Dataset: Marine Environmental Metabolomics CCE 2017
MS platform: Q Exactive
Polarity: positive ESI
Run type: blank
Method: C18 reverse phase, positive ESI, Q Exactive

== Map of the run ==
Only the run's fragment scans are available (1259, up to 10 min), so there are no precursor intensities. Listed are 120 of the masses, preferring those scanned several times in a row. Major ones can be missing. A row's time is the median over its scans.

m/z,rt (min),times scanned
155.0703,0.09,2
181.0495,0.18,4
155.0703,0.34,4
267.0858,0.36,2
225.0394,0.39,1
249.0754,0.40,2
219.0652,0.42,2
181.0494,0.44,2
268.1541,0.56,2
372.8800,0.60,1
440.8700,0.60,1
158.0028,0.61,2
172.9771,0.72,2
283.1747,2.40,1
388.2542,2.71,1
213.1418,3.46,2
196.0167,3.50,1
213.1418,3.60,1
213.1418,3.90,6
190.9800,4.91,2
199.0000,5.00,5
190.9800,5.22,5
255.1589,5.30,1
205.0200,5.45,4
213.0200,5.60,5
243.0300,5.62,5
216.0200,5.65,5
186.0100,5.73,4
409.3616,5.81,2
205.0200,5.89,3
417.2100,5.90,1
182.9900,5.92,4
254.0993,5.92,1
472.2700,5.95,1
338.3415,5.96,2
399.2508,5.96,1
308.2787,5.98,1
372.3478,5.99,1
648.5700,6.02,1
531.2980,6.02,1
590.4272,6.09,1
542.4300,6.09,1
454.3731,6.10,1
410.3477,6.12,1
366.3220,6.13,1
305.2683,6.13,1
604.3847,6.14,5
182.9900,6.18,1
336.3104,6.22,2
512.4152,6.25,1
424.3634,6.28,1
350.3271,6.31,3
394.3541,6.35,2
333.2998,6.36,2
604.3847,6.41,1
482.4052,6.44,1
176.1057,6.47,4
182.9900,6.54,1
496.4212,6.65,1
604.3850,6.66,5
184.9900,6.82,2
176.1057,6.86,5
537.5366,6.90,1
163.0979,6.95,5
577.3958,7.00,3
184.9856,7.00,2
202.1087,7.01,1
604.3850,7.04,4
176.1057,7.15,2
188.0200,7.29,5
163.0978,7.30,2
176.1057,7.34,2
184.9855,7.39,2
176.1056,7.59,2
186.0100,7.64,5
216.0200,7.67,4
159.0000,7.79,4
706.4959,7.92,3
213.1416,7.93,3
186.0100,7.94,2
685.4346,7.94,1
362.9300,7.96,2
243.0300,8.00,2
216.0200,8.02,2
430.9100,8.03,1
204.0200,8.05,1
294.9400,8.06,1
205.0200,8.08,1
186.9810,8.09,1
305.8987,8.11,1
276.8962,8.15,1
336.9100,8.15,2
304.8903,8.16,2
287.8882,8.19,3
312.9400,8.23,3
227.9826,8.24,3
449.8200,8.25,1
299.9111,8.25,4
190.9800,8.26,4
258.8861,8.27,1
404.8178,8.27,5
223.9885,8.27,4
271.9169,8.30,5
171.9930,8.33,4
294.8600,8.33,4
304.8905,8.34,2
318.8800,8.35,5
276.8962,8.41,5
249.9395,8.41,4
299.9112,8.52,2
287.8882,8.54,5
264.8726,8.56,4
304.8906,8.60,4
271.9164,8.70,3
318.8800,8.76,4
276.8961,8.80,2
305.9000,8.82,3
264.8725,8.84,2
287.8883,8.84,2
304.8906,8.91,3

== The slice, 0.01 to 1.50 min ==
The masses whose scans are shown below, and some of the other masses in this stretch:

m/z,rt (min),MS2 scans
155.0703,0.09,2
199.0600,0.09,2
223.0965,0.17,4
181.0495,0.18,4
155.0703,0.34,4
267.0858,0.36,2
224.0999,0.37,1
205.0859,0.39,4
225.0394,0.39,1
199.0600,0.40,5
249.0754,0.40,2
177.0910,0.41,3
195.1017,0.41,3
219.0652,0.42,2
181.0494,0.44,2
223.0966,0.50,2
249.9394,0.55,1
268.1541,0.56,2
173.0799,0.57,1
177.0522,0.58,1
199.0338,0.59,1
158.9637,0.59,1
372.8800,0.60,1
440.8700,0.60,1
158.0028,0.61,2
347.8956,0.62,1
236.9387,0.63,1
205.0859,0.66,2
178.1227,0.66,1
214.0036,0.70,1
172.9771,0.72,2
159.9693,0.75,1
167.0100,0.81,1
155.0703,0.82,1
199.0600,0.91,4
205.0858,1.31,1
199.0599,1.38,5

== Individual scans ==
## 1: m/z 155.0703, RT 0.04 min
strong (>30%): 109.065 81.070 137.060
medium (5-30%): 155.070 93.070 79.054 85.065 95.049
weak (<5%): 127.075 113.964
The ion is C8H11O3+. (p = 0.99).
Peaks: 79.054: C6H7+ loss of C2H4O3 | 81.070: C6H9+ loss of C2H2O3 | 85.065: C5H9O+ loss of C3H2O2 | 93.070: C7H9+ loss of CH2O3 | 95.049: C6H7O+ loss of C2H4O2 | 109.065: C7H9O+ loss of CH2O2 | 127.075: C7H11O2+ loss of CO | 137.060: C8H9O2+ loss of H2O | 155.070: C8H11O3+ (precursor)

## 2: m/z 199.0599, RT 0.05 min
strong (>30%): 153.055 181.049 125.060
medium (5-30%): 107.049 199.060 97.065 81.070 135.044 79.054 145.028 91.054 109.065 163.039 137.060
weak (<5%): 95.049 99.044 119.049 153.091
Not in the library, but it fragments like Terrein (CCCC1CC(=O)C(=O)C1=O) offset by +43.9898 = +CO2. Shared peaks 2, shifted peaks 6. That gives C9H10O5 ([M+H]+). Likely change: a carboxyl group added. The link is tentative.
Peaks: 79.054: C6H7+ loss of C3H4O5 | 81.070: C6H9+ loss of C3H2O5 | 91.054: C7H7+ loss of C2H4O5 | 95.049: C6H7O+ loss of C3H4O4 | 109.065: C7H9O+ loss of C2H2O4 | 119.049: C8H7O+ loss of CH4O4 | 125.060: C7H9O2+ loss of C2H2O3 | 135.044: C8H7O2+ loss of CH2O2 + H2O | 137.060: C8H9O2+ loss of CH2O3 | 153.055: C8H9O3+ loss of CH2O2 | 163.039: C9H7O3+ loss of 2 H2O | 181.049: C9H9O4+ loss of H2O | 199.060: C9H11O5+ (precursor)

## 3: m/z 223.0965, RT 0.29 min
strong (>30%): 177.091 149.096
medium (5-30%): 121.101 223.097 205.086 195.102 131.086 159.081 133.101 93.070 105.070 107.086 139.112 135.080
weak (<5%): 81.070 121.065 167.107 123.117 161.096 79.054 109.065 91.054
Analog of Cantharidin (CC12C(=O)OC(=O)C1(C)C1CCC2O1); mass difference +26.0157, +C2H2. (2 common, 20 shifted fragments) Ion C12H15O4+, neutral C12H14O4. Reads as C2H2 more (two carbons and a double bond). The formula is firmer than the structure.
Peaks: 79.054: C6H7+ loss of C6H8O4 | 81.070: C6H9+ loss of C6H6O4 | 91.054: C7H7+ loss of C5H8O4 | 93.070: C7H9+ loss of C5H6O4 | 105.070: C8H9+ loss of C4H6O4 | 107.086: C8H11+ loss of C4H4O4 | 109.065: C7H9O+ loss of C5H6O3 | 121.065: C8H9O+ loss of C4H6O3 | 121.101: C9H13+ loss of C3H2O4 | 123.117: C9H15+ loss of C3O4 | 131.086: C10H11+ loss of C2H4O4 | 133.101: C10H13+ loss of C2H2O4 | 135.080: C9H11O+ loss of C3H4O3 | 149.096: C10H13O+ loss of C2H2O3 | 159.081: C11H11O+ loss of CH2O2 + H2O | 167.107: C10H15O2+ loss of C2O2 | 177.091: C11H13O2+ loss of CH2O2 | 195.102: C11H15O3+ loss of CO | 205.086: C12H13O3+ loss of H2O | 223.097: C12H15O4+ (precursor)

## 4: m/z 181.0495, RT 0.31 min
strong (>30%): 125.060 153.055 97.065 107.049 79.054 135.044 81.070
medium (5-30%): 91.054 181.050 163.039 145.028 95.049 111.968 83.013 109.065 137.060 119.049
The ion is C9H9O4+. (p = 1.00).
Peaks: 79.054: C6H7+ loss of C3H2O4 | 81.070: C6H9+ loss of C3O4 | 83.013: C4H3O2+ loss of C5H6O2 | 91.054: C7H7+ loss of C2H2O4 | 95.049: C6H7O+ loss of C3H2O3 | 97.065: C6H9O+ loss of C3O3 | 107.049: C7H7O+ loss of C2H2O3 | 109.065: C7H9O+ loss of C2O3 | 119.049: C8H7O+ loss of CH2O3 | 125.060: C7H9O2+ loss of C2O2 | 135.044: C8H7O2+ loss of CH2O2 | 137.060: C8H9O2+ loss of CO2 | 145.028: C9H5O2+ loss of 2 H2O | 153.055: C8H9O3+ loss of CO | 163.039: C9H7O3+ loss of H2O | 181.050: C9H9O4+ (precursor)

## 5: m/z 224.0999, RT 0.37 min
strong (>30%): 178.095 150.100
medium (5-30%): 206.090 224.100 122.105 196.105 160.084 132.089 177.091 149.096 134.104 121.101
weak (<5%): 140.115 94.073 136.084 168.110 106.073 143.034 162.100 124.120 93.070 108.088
The ion is C12H15O4+. The selected precursor is its M+1 isotope peak.

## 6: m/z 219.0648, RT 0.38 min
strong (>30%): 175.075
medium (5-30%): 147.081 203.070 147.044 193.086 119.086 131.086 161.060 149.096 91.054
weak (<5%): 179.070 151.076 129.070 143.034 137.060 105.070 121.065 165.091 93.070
The ion is C12H11O4+. (p = 1.00).
Peaks: 91.054: C7H7+ loss of C5H4O4 | 119.086: C9H11+ loss of C3O4 | 129.070: C10H9+ loss of C2H2O4 | 131.086: C10H11+ loss of C2O4 | 143.034: C6H7O4+ loss of C6H4 | 147.044: C9H7O2+ loss of C3H4O2 | 147.081: C10H11O+ loss of C2O3 | 161.060: C10H9O2+ loss of C2H2O2 | 175.075: C11H11O2+ loss of CO2

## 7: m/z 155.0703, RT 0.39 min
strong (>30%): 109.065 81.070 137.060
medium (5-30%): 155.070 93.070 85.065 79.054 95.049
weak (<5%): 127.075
The ion is C8H11O3+. (p = 0.99).
Peaks: 79.054: C6H7+ loss of C2H4O3 | 81.070: C6H9+ loss of C2H2O3 | 85.065: C5H9O+ loss of C3H2O2 | 93.070: C7H9+ loss of CH2O3 | 95.049: C6H7O+ loss of C2H4O2 | 109.065: C7H9O+ loss of CH2O2 | 127.075: C7H11O2+ loss of CO | 137.060: C8H9O2+ loss of H2O | 155.070: C8H11O3+ (precursor)

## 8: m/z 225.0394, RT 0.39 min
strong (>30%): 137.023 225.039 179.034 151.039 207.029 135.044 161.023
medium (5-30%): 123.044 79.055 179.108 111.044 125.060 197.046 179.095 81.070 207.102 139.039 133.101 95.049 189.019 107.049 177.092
C10H9O6+; most likely C10H8O6 as [M+H]+. No structure assigned. (p = 0.85).
Peaks: 79.055: C6H7+ loss of C4H2O6 | 95.049: C6H7O+ loss of C4H2O5 | 107.049: C7H7O+ loss of C3H2O5 | 111.044: C6H7O2+ loss of C4H2O4 | 123.044: C7H7O2+ loss of C3H2O4 | 125.060: C7H9O2+ loss of C3O4 | 135.044: C8H7O2+ loss of C2H2O4 | 137.023: C7H5O3+ loss of C3H4O3 | 139.039: C7H7O3+ loss of C3H2O3 | 151.039: C8H7O3+ loss of C2H2O3 | 161.023: C9H5O3+ loss of CH2O2 + H2O | 179.034: C9H7O4+ loss of CH2O2 | 207.029: C10H7O5+ loss of H2O | 225.039: C10H9O6+ (precursor)

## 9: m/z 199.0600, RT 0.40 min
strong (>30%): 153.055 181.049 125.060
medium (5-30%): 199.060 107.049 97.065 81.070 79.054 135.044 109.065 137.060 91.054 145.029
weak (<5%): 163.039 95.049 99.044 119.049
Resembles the [M+H]+ spectrum of Terrein (CC=CC1=CC(=O)C(O)C1O, m/z 155.0703); the precursor differs by +CO2. 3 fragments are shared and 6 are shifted. Formula C9H10O5, [M+H]+. Suggests a carboxyl group added. The link is tentative.
Peaks: 79.054: C6H7+ loss of C3H4O5 | 81.070: C6H9+ loss of C3H2O5 | 91.054: C7H7+ loss of C2H4O5 | 95.049: C6H7O+ loss of C3H4O4 | 109.065: C7H9O+ loss of C2H2O4 | 119.049: C8H7O+ loss of CH4O4 | 125.060: C7H9O2+ loss of C2H2O3 | 135.044: C8H7O2+ loss of CH2O2 + H2O | 137.060: C8H9O2+ loss of CH2O3 | 153.055: C8H9O3+ loss of CH2O2 | 163.039: C9H7O3+ loss of 2 H2O | 181.049: C9H9O4+ loss of H2O | 199.060: C9H11O5+ (precursor)

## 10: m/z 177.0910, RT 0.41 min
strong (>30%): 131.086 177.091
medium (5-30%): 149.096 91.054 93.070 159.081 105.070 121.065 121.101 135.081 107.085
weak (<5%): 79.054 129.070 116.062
The ion is C11H13O2+. (p = 1.00).
Peaks: 91.054: C7H7+ loss of C4H6O2 | 93.070: C7H9+ loss of C4H4O2 | 105.070: C8H9+ loss of C3H4O2 | 107.085: C8H11+ loss of C3H2O2 | 121.065: C8H9O+ loss of C3H4O | 121.101: C9H13+ loss of C2O2 | 131.086: C10H11+ loss of CH2O2 | 135.081: C9H11O+ loss of C2H2O | 149.096: C10H13O+ loss of CO | 159.081: C11H11O+ loss of H2O | 177.091: C11H13O2+ (precursor)

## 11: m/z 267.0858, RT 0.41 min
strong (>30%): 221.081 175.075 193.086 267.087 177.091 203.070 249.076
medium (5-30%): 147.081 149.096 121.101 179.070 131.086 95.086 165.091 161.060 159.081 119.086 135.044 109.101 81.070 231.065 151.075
The ion is C13H15O6+. (p = 1.00).
Peaks: 81.070: C6H9+ loss of C7H6O6 | 95.086: C7H11+ loss of C6H4O6 | 119.086: C9H11+ loss of C4H4O6 | 121.101: C9H13+ loss of C4H2O6 | 131.086: C10H11+ loss of C3H4O6 | 135.044: C8H7O2+ loss of C5H8O4 | 147.081: C10H11O+ loss of C3H4O5 | 149.096: C10H13O+ loss of C3H2O5 | 151.075: C9H11O2+ loss of C4H4O4 | 159.081: C11H11O+ loss of C2H4O5 | 161.060: C10H9O2+ loss of C3H6O4 | 165.091: C10H13O2+ loss of C3H2O4 | 175.075: C11H11O2+ loss of C2H4O4 | 177.091: C11H13O2+ loss of C2H2O4 | 179.070: C10H11O3+ loss of C3H4O3 | 193.086: C11H13O3+ loss of C2H2O3 | 203.070: C12H11O3+ loss of CH2O2 + H2O | 221.081: C12H13O4+ loss of CH2O2 | 231.065: C13H11O4+ loss of 2 H2O | 249.076: C13H13O5+ loss of H2O | 267.087: C13H15O6+ (precursor)

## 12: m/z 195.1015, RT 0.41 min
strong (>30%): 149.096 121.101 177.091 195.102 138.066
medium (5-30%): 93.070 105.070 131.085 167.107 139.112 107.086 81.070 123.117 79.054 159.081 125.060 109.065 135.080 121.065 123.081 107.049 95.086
The ion is C11H15O3+. (p = 1.00).
Peaks: 79.054: C6H7+ loss of C5H8O3 | 81.070: C6H9+ loss of C5H6O3 | 93.070: C7H9+ loss of C4H6O3 | 95.086: C7H11+ loss of C4H4O3 | 105.070: C8H9+ loss of C3H6O3 | 107.049: C7H7O+ loss of C4H8O2 | 107.086: C8H11+ loss of C3H4O3 | 109.065: C7H9O+ loss of C4H6O2 | 121.065: C8H9O+ loss of C3H6O2 | 121.101: C9H13+ loss of C2H2O3 | 123.081: C8H11O+ loss of C3H4O2 | 123.117: C9H15+ loss of C2O3 | 125.060: C7H9O2+ loss of C4H6O | 131.085: C10H11+ loss of CH2O2 + H2O | 135.080: C9H11O+ loss of C2H4O2 | 139.112: C9H15O+ loss of C2O2 | 149.096: C10H13O+ loss of CH2O2 | 159.081: C11H11O+ loss of 2 H2O | 167.107: C10H15O2+ loss of CO | 177.091: C11H13O2+ loss of H2O | 195.102: C11H15O3+ (precursor)

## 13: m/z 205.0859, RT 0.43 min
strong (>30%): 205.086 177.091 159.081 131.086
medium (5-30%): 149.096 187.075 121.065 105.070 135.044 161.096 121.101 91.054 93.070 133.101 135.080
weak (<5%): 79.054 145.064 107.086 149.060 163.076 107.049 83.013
The ion is C12H13O3+. (p = 1.00).
Peaks: 79.054: C6H7+ loss of C6H6O3 | 91.054: C7H7+ loss of C5H6O3 | 93.070: C7H9+ loss of C5H4O3 | 105.070: C8H9+ loss of C4H4O3 | 121.065: C8H9O+ loss of C4H4O2 | 121.101: C9H13+ loss of C3O3 | 131.086: C10H11+ loss of C2H2O3 | 133.101: C10H13+ loss of C2O3 | 135.044: C8H7O2+ loss of C4H6O | 135.080: C9H11O+ loss of C3H2O2 | 145.064: C10H9O+ loss of C2H4O2 | 149.096: C10H13O+ loss of C2O2 | 159.081: C11H11O+ loss of CH2O2 | 161.096: C11H13O+ loss of CO2 | 177.091: C11H13O2+ loss of CO | 187.075: C12H11O2+ loss of H2O | 205.086: C12H13O3+ (precursor)

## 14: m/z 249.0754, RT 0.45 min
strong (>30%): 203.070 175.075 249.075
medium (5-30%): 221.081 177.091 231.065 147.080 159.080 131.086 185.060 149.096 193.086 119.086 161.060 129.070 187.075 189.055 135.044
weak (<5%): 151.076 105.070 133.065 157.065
The ion is C13H13O5+. (p = 1.00).
Peaks: 119.086: C9H11+ loss of C4H2O5 | 129.070: C10H9+ loss of C3H4O5 | 131.086: C10H11+ loss of C3H2O5 | 135.044: C8H7O2+ loss of C5H6O3 | 147.080: C10H11O+ loss of C3H2O4 | 149.096: C10H13O+ loss of C3O4 | 151.076: C9H11O2+ loss of C4H2O3 | 159.080: C11H11O+ loss of C2H2O4 | 161.060: C10H9O2+ loss of C3H4O3 | 175.075: C11H11O2+ loss of C2H2O3 | 177.091: C11H13O2+ loss of C2O3 | 185.060: C12H9O2+ loss of CH2O2 + H2O | 187.075: C12H11O2+ loss of CH2O3 | 189.055: C11H9O3+ loss of C2H4O2 | 193.086: C11H13O3+ loss of C2O2 | 203.070: C12H11O3+ loss of CH2O2 | 221.081: C12H13O4+ loss of CO | 231.065: C13H11O4+ loss of H2O | 249.075: C13H13O5+ (precursor)

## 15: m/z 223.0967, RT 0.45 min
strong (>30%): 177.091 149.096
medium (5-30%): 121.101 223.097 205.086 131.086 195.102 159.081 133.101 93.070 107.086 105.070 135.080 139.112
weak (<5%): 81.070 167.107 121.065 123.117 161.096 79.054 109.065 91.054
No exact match. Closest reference: Cantharidin, CC12C(=O)OC(=O)C1(C)C1CCC2O1 ([M+H]+ 197.0808), shifted by +26.0157 (+C2H2). (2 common, 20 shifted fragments) So [M+H]+ of C12H14O4. Most simply C2H2 more (two carbons and a double bond), position undetermined. Treat the relationship as a lead only.
Peaks: 79.054: C6H7+ loss of C6H8O4 | 81.070: C6H9+ loss of C6H6O4 | 91.054: C7H7+ loss of C5H8O4 | 93.070: C7H9+ loss of C5H6O4 | 105.070: C8H9+ loss of C4H6O4 | 107.086: C8H11+ loss of C4H4O4 | 109.065: C7H9O+ loss of C5H6O3 | 121.065: C8H9O+ loss of C4H6O3 | 121.101: C9H13+ loss of C3H2O4 | 123.117: C9H15+ loss of C3O4 | 131.086: C10H11+ loss of C2H4O4 | 133.101: C10H13+ loss of C2H2O4 | 135.080: C9H11O+ loss of C3H4O3 | 149.096: C10H13O+ loss of C2H2O3 | 159.081: C11H11O+ loss of CH2O2 + H2O | 167.107: C10H15O2+ loss of C2O2 | 177.091: C11H13O2+ loss of CH2O2 | 195.102: C11H15O3+ loss of CO | 205.086: C12H13O3+ loss of H2O | 223.097: C12H15O4+ (precursor)

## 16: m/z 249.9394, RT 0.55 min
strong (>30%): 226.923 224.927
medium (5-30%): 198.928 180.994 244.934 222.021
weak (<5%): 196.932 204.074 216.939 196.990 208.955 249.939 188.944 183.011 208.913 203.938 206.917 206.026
Likely inorganic or metal-containing ion. (p = 0.80)

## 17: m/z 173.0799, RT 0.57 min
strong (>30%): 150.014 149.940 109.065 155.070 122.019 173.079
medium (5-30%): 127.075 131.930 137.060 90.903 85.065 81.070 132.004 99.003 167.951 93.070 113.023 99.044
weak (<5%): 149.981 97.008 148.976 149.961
The ion is C8H13O4+. Much of the strong signal is not assigned to this ion.

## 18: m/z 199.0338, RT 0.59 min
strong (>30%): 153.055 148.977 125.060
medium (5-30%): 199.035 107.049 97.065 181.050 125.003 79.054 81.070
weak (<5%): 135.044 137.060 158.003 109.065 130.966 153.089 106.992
Unassigned.

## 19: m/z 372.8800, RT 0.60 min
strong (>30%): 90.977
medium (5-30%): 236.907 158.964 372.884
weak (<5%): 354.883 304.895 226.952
Likely inorganic or metal-containing ion. (p = 0.80)

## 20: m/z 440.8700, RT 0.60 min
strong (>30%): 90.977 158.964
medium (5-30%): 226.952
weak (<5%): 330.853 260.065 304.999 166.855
Likely inorganic or metal-containing ion. (p = 0.80)

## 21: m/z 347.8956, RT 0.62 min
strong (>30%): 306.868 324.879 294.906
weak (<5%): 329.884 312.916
Likely inorganic or metal-containing ion. (p = 0.80)

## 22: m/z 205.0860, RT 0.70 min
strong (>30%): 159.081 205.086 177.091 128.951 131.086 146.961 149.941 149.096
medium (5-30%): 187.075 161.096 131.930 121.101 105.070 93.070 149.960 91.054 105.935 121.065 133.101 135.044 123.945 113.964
The ion is C12H13O3+. (p = 1.00).
Peaks: 91.054: C7H7+ loss of C5H6O3 | 93.070: C7H9+ loss of C5H4O3 | 105.070: C8H9+ loss of C4H4O3 | 121.065: C8H9O+ loss of C4H4O2 | 121.101: C9H13+ loss of C3O3 | 131.086: C10H11+ loss of C2H2O3 | 133.101: C10H13+ loss of C2O3 | 135.044: C8H7O2+ loss of C4H6O | 149.096: C10H13O+ loss of C2O2 | 159.081: C11H11O+ loss of CH2O2 | 161.096: C11H13O+ loss of CO2 | 177.091: C11H13O2+ loss of CO | 187.075: C12H11O2+ loss of H2O | 205.086: C12H13O3+ (precursor)

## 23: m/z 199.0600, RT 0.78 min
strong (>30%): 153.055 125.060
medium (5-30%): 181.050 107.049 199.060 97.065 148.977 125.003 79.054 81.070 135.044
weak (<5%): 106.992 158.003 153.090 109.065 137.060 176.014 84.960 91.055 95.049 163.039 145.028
C9H11O5+; most likely C9H10O5 as [M+H]+. No structure assigned. (p = 0.86).
Peaks: 79.054: C6H7+ loss of C3H4O5 | 81.070: C6H9+ loss of C3H2O5 | 97.065: C6H9O+ loss of C3H2O4 | 107.049: C7H7O+ loss of C2H4O4 | 125.060: C7H9O2+ loss of C2H2O3 | 135.044: C8H7O2+ loss of CH2O2 + H2O | 153.055: C8H9O3+ loss of CH2O2 | 181.050: C9H9O4+ loss of H2O | 199.060: C9H11O5+ (precursor)

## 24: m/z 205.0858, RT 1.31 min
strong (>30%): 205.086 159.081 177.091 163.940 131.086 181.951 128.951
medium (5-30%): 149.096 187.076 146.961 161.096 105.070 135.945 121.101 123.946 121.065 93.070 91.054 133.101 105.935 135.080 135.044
The ion is C12H13O3+. (p = 1.00).
Peaks: 91.054: C7H7+ loss of C5H6O3 | 93.070: C7H9+ loss of C5H4O3 | 105.070: C8H9+ loss of C4H4O3 | 121.065: C8H9O+ loss of C4H4O2 | 121.101: C9H13+ loss of C3O3 | 131.086: C10H11+ loss of C2H2O3 | 133.101: C10H13+ loss of C2O3 | 135.044: C8H7O2+ loss of C4H6O | 135.080: C9H11O+ loss of C3H2O2 | 149.096: C10H13O+ loss of C2O2 | 159.081: C11H11O+ loss of CH2O2 | 161.096: C11H13O+ loss of CO2 | 177.091: C11H13O2+ loss of CO | 187.076: C12H11O2+ loss of H2O | 205.086: C12H13O3+ (precursor)

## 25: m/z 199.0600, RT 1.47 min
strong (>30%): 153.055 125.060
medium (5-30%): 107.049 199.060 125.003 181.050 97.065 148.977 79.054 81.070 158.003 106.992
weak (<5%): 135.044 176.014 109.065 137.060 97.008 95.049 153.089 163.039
C9H11O5+; most likely C9H10O5 as [M+H]+. No structure assigned. (p = 0.86).
Peaks: 79.054: C6H7+ loss of C3H4O5 | 81.070: C6H9+ loss of C3H2O5 | 97.065: C6H9O+ loss of C3H2O4 | 107.049: C7H7O+ loss of C2H4O4 | 125.060: C7H9O2+ loss of C2H2O3 | 135.044: C8H7O2+ loss of CH2O2 + H2O | 153.055: C8H9O3+ loss of CH2O2 | 181.050: C9H9O4+ loss of H2O | 199.060: C9H11O5+ (precursor)

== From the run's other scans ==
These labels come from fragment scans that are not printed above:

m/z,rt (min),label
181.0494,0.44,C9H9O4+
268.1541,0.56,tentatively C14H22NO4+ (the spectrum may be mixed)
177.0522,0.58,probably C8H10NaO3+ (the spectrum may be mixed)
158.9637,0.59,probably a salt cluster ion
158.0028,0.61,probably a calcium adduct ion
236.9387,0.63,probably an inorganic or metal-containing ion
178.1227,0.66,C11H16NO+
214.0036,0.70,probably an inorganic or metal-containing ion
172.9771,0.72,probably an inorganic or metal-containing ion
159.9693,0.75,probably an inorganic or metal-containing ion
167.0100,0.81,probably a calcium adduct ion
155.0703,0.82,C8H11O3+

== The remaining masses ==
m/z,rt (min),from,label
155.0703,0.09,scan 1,C8H11O3+
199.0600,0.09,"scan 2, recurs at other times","probably C9H10O5 [M+H]+ (perhaps background, or a peak's tail)"
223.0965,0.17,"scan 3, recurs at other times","C12H15O4+ (perhaps background, or a peak's tail)"
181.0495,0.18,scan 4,C9H9O4+
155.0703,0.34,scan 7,C8H11O3+
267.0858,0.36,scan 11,C13H15O6+
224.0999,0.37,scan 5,perhaps an isotope peak of C12H15O4+
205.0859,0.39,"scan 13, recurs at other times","C12H13O3+ (perhaps background, or a peak's tail)"
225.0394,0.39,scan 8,probably C10H8O6 [M+H]+
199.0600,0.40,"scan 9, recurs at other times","probably C9H10O5 [M+H]+ (perhaps background, or a peak's tail)"
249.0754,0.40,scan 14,C13H13O5+
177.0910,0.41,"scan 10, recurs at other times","C11H13O2+ (perhaps background, or a peak's tail)"
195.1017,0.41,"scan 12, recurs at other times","C11H15O3+ (perhaps background, or a peak's tail)"
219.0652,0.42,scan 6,C12H11O4+
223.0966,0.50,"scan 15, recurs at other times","probably C12H14O4 [M+H]+ (perhaps background, or a peak's tail)"
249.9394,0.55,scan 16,probably an inorganic or metal-containing ion
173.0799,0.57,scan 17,probably C8H13O4+ (the spectrum may be mixed)
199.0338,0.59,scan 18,unknown
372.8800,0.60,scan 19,probably an inorganic or metal-containing ion
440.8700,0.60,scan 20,probably an inorganic or metal-containing ion
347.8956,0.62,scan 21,probably an inorganic or metal-containing ion
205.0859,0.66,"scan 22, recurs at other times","C12H13O3+ (perhaps background, or a peak's tail)"
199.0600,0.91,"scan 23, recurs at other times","probably C9H10O5 [M+H]+ (perhaps background, or a peak's tail)"
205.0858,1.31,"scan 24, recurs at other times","C12H13O3+ (perhaps background, or a peak's tail)"
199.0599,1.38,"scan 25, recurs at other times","probably C9H10O5 [M+H]+ (perhaps background, or a peak's tail)"